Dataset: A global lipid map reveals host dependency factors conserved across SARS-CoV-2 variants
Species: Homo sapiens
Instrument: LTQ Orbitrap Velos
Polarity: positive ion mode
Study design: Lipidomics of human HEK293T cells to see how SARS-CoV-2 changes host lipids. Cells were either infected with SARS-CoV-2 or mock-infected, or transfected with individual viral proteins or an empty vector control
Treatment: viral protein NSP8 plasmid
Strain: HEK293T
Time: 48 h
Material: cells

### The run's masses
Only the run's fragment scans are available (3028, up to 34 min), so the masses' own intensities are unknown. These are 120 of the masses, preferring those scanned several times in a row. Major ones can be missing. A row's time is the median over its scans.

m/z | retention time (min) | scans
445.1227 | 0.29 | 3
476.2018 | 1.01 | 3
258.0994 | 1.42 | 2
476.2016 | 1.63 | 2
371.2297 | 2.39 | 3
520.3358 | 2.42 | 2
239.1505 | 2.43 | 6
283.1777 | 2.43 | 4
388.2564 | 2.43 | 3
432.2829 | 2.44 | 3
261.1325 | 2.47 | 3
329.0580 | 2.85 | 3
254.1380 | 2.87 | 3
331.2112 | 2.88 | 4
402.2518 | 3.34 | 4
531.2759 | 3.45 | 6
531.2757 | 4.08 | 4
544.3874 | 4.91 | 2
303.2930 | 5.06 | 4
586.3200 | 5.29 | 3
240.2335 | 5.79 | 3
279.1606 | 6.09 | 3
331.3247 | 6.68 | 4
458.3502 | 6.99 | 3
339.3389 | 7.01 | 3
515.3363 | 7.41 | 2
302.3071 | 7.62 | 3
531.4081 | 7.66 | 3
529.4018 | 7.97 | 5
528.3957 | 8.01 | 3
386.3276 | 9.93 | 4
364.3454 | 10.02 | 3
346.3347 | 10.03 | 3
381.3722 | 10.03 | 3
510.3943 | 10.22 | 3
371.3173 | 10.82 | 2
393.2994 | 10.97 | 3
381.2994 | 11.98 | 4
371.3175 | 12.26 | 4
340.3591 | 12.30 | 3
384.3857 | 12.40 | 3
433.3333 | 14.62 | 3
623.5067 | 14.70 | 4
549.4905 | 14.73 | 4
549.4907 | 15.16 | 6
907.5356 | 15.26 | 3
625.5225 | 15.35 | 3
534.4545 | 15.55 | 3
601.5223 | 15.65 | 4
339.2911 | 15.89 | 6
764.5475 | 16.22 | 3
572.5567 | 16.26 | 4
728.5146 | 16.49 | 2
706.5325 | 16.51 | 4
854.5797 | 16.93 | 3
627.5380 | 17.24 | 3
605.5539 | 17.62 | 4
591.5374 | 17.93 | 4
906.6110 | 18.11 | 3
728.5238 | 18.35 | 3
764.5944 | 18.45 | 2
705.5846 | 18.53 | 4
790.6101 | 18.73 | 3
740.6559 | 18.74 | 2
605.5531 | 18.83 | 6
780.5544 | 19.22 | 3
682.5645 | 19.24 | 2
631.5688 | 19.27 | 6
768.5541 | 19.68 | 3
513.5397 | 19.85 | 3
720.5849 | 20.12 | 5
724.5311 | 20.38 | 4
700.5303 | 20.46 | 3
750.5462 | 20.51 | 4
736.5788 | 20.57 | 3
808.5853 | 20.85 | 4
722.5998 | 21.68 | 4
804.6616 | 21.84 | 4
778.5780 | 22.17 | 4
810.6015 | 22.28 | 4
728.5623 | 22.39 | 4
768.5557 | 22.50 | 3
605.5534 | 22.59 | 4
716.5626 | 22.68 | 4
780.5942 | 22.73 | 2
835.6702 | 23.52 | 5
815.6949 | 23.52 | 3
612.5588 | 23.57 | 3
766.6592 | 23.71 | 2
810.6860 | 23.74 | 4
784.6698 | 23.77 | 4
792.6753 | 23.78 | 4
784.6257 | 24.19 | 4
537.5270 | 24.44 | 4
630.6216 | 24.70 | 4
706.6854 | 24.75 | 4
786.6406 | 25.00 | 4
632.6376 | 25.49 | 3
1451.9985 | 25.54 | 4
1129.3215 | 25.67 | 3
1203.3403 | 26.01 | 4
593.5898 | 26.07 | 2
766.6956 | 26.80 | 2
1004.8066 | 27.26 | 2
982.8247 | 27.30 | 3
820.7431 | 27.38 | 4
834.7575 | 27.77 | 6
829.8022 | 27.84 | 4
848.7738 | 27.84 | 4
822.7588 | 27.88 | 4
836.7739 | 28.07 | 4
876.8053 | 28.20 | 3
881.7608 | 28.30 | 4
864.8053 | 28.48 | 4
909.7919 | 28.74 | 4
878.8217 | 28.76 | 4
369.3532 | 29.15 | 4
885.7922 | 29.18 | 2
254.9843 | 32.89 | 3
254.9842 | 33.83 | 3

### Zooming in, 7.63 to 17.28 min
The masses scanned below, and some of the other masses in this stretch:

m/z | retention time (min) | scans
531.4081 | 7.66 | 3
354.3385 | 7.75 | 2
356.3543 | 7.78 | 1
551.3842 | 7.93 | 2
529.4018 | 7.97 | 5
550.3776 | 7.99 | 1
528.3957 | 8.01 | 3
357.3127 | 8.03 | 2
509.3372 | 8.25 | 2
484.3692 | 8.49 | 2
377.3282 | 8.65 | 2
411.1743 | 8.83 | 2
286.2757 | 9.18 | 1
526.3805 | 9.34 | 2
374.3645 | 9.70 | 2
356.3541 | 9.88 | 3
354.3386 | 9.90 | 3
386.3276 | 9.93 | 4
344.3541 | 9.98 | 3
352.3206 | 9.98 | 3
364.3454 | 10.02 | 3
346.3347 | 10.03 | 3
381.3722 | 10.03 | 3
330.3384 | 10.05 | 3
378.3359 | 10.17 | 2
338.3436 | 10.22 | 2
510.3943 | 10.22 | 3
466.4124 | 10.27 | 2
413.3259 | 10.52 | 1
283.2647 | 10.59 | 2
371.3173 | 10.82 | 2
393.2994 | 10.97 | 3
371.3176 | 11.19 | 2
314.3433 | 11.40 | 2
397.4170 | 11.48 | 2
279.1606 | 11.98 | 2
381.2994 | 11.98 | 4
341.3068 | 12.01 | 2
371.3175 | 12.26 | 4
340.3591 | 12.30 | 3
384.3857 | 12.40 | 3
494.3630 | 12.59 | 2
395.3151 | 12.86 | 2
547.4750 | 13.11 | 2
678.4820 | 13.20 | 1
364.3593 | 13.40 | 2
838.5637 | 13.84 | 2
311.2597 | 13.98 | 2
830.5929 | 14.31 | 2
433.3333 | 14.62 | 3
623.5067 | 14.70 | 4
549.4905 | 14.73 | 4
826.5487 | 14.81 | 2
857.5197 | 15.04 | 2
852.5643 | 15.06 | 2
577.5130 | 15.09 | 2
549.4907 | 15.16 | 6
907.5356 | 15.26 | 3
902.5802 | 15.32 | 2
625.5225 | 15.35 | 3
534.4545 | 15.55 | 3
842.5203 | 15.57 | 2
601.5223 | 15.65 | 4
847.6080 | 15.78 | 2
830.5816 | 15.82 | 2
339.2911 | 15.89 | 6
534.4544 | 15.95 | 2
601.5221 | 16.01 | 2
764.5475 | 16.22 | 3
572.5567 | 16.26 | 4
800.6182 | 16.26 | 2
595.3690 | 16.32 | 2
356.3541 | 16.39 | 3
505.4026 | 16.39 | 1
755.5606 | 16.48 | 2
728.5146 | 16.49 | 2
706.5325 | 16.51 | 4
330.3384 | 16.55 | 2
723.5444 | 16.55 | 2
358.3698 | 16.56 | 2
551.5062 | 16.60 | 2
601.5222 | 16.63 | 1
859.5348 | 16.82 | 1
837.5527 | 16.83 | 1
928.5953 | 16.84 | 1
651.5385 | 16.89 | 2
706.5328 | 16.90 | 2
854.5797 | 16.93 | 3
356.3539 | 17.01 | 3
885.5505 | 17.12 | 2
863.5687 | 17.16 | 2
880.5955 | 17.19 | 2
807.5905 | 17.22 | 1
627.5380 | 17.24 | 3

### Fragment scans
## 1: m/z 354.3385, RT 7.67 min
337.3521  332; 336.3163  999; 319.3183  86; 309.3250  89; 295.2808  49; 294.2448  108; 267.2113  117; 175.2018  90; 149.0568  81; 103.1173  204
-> Best ion formula, uncertain: C22H44NO2+. Much of the strong signal is not assigned to this ion.

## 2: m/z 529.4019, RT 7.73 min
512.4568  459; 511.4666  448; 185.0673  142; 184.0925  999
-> Best ion formula, uncertain: C32H53N2O4+. This scan alone may not settle the call. Much of the strong signal is not assigned to this ion.

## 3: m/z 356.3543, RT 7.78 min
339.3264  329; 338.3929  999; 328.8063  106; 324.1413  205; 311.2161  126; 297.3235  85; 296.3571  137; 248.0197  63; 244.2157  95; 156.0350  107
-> Best ion formula, uncertain: C22H46NO2+. Much of the strong signal is not assigned to this ion.

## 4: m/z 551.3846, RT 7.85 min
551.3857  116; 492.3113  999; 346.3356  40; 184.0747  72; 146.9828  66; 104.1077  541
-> Best ion formula, uncertain: C32H52N2NaO4+. This ion alone may not settle the call. (p = 0.79).
Annotated peaks: 104.1077 = C5H14NO+; 184.0747 = C10H11NNaO+; 492.3113 = C29H43NNaO4+ (C3H9N lost); 551.3857 = precursor

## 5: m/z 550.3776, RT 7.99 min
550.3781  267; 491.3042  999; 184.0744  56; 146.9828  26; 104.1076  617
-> Mass differences fit C3H9N to 491.3042. By mass alone: 104.1076 C5H14NO+. Possible markers: 104.1076 (choline). Candidate ion formulas, none certain: C31H52NO7+ 0.17. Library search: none.

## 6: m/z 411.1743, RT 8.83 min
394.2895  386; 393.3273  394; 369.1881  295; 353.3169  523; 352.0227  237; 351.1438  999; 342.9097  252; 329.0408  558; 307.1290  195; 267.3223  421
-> The ion is C24H28O4P+. This scan alone may not settle the call. Much of the strong signal is not assigned to this ion.

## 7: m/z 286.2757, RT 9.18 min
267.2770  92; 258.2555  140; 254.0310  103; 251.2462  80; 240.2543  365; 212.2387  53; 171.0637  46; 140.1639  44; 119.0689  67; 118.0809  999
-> Best ion formula, uncertain: C17H36NO2+. Much of the strong signal is not assigned to this ion.

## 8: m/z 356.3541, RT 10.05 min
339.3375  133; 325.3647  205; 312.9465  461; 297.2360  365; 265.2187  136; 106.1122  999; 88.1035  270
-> The ion is C22H46NO2+. Much of the strong signal is not assigned to this ion.

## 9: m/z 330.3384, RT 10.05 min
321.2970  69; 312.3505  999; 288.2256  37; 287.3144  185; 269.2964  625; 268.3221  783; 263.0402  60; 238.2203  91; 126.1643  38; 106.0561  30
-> Best ion formula, uncertain: C20H44NO2+. This scan alone may not settle the call. Much of the strong signal is not assigned to this ion.

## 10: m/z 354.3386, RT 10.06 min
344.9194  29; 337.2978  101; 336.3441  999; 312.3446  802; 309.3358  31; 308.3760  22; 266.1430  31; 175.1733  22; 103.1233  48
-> Best ion formula, uncertain: C22H44NO2+. This scan alone may not settle the call. Much of the strong signal is not assigned to this ion.

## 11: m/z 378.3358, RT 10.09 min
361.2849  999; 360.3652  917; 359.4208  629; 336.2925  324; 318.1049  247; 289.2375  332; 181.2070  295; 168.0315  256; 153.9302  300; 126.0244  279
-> Best ion formula, uncertain: C22H45NNaO2+. This ion alone may not settle the call. Much of the strong signal is not assigned to this ion.

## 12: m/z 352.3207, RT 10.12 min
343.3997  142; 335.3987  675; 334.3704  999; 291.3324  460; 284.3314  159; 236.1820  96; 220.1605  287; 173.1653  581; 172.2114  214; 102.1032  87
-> The ion is C20H43NNaO2+. This ion alone may not settle the call. Much of the strong signal is not assigned to this ion.

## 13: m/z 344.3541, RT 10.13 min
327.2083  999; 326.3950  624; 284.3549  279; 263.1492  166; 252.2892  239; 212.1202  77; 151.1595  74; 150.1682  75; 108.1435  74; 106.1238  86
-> Best ion formula, uncertain: C21H46NO2+. Much of the strong signal is not assigned to this ion.

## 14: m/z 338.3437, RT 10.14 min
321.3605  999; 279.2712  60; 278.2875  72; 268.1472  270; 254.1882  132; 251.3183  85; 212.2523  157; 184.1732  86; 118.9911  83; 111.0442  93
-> The ion is C22H44NO+. This scan alone may not settle the call. Much of the strong signal is not assigned to this ion.

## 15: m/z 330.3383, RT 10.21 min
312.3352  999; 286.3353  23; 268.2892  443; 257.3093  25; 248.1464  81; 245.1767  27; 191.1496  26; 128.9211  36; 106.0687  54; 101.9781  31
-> Best ion formula, uncertain: C20H44NO2+. Much of the strong signal is not assigned to this ion.

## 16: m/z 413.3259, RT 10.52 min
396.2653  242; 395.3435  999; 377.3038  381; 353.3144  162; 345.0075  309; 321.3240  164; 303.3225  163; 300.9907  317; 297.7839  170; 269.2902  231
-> Mass differences fit 2 H2O to 377.3038. Formula: undetermined. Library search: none.

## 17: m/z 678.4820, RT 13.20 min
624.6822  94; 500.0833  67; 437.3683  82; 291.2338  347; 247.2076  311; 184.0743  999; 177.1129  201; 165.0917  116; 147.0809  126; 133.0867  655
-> By mass alone: 133.0867 C6H13O3+. Possible markers: 133.0867 (polyethylene glycol unit). Formula: undetermined. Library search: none.

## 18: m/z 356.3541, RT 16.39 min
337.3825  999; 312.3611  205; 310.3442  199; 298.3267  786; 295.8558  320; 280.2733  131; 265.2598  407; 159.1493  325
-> Best ion formula, uncertain: C22H46NO2+. Much of the strong signal is not assigned to this ion.

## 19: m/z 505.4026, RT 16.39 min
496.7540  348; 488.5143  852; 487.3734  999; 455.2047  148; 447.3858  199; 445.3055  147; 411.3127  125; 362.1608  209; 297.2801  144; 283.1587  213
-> Best ion formula, uncertain: C30H53N2O4+. This scan alone may not settle the call. Much of the strong signal is not assigned to this ion.

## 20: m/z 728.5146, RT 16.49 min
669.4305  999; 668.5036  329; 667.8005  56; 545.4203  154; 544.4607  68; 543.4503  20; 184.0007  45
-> Best ion formula, uncertain: C38H74NNaO8P+. What was isolated is the M+2 isotope of that ion.

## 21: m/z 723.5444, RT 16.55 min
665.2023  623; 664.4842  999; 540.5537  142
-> [M+Na]+ of SM 34:2;O2, C39H77N2O6P. This scan alone may not settle the call. (p = 0.92).
Annotated peaks: 540.5537 = C38H70N+

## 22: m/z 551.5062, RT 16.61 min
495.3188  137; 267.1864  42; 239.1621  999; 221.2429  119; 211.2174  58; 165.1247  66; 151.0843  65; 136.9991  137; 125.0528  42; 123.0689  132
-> The ion is C35H67O4+. This scan alone may not settle the call.

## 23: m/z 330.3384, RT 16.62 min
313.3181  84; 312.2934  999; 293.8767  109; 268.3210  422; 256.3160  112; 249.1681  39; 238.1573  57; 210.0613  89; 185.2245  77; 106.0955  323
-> Best ion formula, uncertain: C20H44NO2+. Much of the strong signal is not assigned to this ion.

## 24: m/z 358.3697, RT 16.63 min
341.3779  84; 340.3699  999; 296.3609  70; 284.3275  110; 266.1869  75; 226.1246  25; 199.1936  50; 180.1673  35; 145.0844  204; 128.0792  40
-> Best ion formula, uncertain: C22H48NO2+.

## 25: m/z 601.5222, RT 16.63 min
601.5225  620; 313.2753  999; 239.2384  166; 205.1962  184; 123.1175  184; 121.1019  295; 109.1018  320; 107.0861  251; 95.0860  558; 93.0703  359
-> Best ion formula, uncertain: C39H69O4+.
Annotated peaks: 93.0703 = C7H9+; 95.0860 = C7H11+; 107.0861 = C8H11+; 109.1018 = C8H13+; 121.1019 = C9H13+; 123.1175 = C9H15+; 205.1962 = C15H25+; 239.2384 = C16H31O+; 313.2753 = C19H37O3+; 601.5225 = precursor

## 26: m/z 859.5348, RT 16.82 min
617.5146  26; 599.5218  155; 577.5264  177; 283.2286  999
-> C43H81NaO13P+; most likely C43H81O13P as [M+Na]+. No structure assigned. (p = 0.72).
Annotated peaks: 283.2286 = C17H31O3+

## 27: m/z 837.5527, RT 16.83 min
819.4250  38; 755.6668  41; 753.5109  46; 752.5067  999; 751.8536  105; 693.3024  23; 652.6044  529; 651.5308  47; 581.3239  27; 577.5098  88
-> Elutes with scan 26, and together they fit one molecule, C43H81O13P, as [M+Na]+ there and [M+H]+ here. So this ion is probably C43H82O13P+.

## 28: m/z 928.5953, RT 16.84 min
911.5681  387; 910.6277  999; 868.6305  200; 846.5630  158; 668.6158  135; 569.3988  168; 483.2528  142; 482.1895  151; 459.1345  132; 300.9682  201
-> Best ion formula, uncertain: C49H87NO13P+. This scan alone may not settle the call.

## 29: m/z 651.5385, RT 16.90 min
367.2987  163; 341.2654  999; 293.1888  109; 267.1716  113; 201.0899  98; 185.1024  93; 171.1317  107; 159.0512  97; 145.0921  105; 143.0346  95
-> The ion is C43H71O4+. This scan alone may not settle the call.

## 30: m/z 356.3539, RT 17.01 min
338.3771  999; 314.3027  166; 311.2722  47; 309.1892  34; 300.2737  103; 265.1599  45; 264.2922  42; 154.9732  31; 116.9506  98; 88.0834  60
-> The ion is C22H46NO2+. Much of the strong signal is not assigned to this ion.

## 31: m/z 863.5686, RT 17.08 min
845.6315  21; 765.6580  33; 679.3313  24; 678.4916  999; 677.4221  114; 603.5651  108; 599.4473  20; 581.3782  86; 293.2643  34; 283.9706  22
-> A weak lead: PI 36:2, C45H83O13P, [M+H]+. This ion alone may not settle the call. (p = 0.68).
Annotated peaks: 678.4916 = C43H66O6+•

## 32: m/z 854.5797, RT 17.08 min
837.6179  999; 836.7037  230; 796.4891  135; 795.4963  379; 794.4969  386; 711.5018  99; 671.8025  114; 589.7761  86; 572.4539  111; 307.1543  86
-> Best ion formula, uncertain: C43H85NO13P+.

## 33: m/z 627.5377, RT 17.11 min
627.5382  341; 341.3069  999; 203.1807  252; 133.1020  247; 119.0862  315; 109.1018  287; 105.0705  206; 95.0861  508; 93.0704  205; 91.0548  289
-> Best ion formula, uncertain: C41H71O4+.
Annotated peaks: 91.0548 = C7H7+; 93.0704 = C7H9+; 95.0861 = C7H11+; 105.0705 = C8H9+; 109.1018 = C8H13+; 119.0862 = C9H11+; 133.1020 = C10H13+; 203.1807 = C15H23+; 341.3069 = C21H41O3+; 627.5382 = precursor

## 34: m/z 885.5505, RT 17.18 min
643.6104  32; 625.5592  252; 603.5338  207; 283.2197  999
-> Appears at about the same time as scan 31, and together they fit one molecule, C45H83O13P, as [M+H]+ there and [M+Na]+ here. So this ion is probably C45H83NaO13P+.
Annotated peaks: 603.5338 = C37H72NaO4+; 625.5592 = C42H73O3+

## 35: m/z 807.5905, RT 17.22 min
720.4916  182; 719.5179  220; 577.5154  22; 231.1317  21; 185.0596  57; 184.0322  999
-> A weak lead: PC 34:2;O2, C42H80NO10P, [M+NH4]+. This scan alone may not settle the call. (p = 0.69).
Annotated peaks: 719.5179 = C41H72N2O6P+

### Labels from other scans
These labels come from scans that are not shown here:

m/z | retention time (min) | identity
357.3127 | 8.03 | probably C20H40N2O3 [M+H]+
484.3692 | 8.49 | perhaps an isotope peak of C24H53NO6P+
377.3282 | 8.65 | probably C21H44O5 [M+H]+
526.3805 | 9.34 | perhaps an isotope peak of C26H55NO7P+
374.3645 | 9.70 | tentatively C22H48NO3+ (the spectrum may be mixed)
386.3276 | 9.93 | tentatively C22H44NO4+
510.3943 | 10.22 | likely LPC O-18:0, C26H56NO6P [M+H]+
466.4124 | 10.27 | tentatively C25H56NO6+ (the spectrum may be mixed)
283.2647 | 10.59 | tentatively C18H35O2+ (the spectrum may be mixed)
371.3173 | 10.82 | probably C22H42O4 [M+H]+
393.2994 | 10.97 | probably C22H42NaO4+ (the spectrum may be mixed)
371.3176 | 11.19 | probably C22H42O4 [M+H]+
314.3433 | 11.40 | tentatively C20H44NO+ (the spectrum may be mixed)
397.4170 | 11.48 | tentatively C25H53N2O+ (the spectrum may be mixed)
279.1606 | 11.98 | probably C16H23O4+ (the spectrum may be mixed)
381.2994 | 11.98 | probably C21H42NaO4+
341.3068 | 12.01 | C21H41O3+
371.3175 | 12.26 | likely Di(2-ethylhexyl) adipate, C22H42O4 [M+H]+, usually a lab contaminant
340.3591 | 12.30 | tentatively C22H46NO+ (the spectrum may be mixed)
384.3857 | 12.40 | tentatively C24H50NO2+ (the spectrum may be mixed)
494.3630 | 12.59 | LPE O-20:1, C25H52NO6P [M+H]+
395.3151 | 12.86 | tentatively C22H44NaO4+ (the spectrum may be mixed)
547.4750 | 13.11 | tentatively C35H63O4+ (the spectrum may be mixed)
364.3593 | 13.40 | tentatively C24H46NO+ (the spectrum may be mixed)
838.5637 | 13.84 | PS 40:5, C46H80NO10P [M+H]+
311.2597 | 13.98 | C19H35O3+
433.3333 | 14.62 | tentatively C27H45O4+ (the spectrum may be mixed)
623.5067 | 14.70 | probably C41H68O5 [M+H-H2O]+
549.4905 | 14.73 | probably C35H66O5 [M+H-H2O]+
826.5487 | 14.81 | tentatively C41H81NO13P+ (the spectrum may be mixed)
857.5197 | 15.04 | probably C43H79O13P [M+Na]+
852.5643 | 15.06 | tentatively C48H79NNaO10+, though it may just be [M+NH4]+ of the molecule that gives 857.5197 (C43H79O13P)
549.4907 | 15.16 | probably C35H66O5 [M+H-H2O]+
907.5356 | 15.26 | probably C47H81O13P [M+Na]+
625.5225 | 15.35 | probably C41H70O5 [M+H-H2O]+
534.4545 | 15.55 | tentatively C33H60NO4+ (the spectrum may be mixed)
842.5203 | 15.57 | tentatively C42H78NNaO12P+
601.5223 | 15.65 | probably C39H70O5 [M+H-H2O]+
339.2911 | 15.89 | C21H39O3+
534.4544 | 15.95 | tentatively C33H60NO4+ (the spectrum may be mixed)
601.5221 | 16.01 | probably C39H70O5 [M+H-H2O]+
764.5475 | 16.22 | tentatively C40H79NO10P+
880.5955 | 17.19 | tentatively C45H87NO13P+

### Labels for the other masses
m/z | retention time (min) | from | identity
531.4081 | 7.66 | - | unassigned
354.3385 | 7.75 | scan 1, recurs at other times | tentatively C22H44NO2+ (the spectrum may be mixed) (perhaps background, or a peak's tail)
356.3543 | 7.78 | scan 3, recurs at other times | tentatively C22H46NO2+ (the spectrum may be mixed) (perhaps background, or a peak's tail)
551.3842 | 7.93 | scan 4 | tentatively C32H52N2NaO4+
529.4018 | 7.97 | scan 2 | tentatively C32H53N2O4+ (the spectrum may be mixed)
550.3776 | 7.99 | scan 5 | unassigned
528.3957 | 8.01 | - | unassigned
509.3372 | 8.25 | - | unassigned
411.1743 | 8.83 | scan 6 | probably C24H28O4P+ (the spectrum may be mixed)
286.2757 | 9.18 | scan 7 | tentatively C17H36NO2+ (the spectrum may be mixed)
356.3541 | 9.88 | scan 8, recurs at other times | probably C22H46NO2+ (the spectrum may be mixed) (perhaps background, or a peak's tail)
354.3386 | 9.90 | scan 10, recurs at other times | tentatively C22H44NO2+ (the spectrum may be mixed) (perhaps background, or a peak's tail)
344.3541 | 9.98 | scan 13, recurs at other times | tentatively C21H46NO2+ (the spectrum may be mixed) (perhaps background, or a peak's tail)
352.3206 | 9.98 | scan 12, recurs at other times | probably C20H43NNaO2+ (the spectrum may be mixed) (perhaps background, or a peak's tail)
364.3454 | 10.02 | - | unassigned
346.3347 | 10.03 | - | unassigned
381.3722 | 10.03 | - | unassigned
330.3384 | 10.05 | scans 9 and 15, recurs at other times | tentatively C20H44NO2+ (the spectrum may be mixed) (perhaps background, or a peak's tail)
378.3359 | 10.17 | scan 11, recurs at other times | tentatively C22H45NNaO2+ (the spectrum may be mixed) (perhaps background, or a peak's tail)
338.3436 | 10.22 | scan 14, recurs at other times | probably C22H44NO+ (the spectrum may be mixed) (perhaps background, or a peak's tail)
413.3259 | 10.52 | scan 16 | unassigned
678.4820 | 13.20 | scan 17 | unassigned
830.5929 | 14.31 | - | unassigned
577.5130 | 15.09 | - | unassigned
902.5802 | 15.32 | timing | probably [M+NH4]+ of the molecule that gives 907.5356 (C47H81O13P)
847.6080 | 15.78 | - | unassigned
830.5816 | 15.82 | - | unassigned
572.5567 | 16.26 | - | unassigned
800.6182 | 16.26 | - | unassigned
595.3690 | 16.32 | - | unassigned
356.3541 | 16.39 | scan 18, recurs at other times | tentatively C22H46NO2+ (the spectrum may be mixed) (perhaps background, or a peak's tail)
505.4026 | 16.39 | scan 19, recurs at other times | tentatively C30H53N2O4+ (the spectrum may be mixed) (perhaps background, or a peak's tail)
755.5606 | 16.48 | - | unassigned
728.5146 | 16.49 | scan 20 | perhaps an isotope peak of C38H74NNaO8P+
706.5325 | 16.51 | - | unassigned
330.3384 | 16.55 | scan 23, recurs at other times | tentatively C20H44NO2+ (the spectrum may be mixed) (perhaps background, or a peak's tail)
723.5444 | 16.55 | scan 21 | likely SM 34:2;O2, C39H77N2O6P [M+Na]+
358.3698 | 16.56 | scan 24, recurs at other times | tentatively C22H48NO2+ (perhaps background, or a peak's tail)
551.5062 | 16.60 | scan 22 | probably C35H67O4+
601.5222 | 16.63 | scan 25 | tentatively C39H69O4+
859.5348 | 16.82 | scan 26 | probably C43H81O13P [M+Na]+
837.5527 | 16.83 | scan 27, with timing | probably [M+H]+ of the molecule that gives 859.5348 (C43H81O13P)
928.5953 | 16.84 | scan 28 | tentatively C49H87NO13P+
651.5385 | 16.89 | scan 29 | probably C43H71O4+
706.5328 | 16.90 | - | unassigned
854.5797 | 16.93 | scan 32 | tentatively C43H85NO13P+
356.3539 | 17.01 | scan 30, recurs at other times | probably C22H46NO2+ (the spectrum may be mixed) (perhaps background, or a peak's tail)
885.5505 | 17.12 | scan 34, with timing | probably [M+Na]+ of the molecule that gives 863.5687 (tentatively PI 36:2)
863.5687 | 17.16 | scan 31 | tentatively PI 36:2, C45H83O13P [M+H]+
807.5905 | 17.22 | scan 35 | tentatively PC 34:2;O2, C42H80NO10P [M+NH4]+
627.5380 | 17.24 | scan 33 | tentatively C41H71O4+

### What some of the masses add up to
- At 15.26 min, 2 masses probably come from one molecule, C47H81O13P: 907.5356 [M+Na]+ and 902.5802 [M+NH4]+.
- At 16.82 min, 2 masses probably come from one molecule, C43H81O13P: 859.5348 [M+Na]+ and 837.5527 [M+H]+.
- At 17.16 min, 2 masses probably come from one molecule, tentatively PI 36:2 (C45H83O13P): 863.5687 [M+H]+ and 885.5505 [M+Na]+.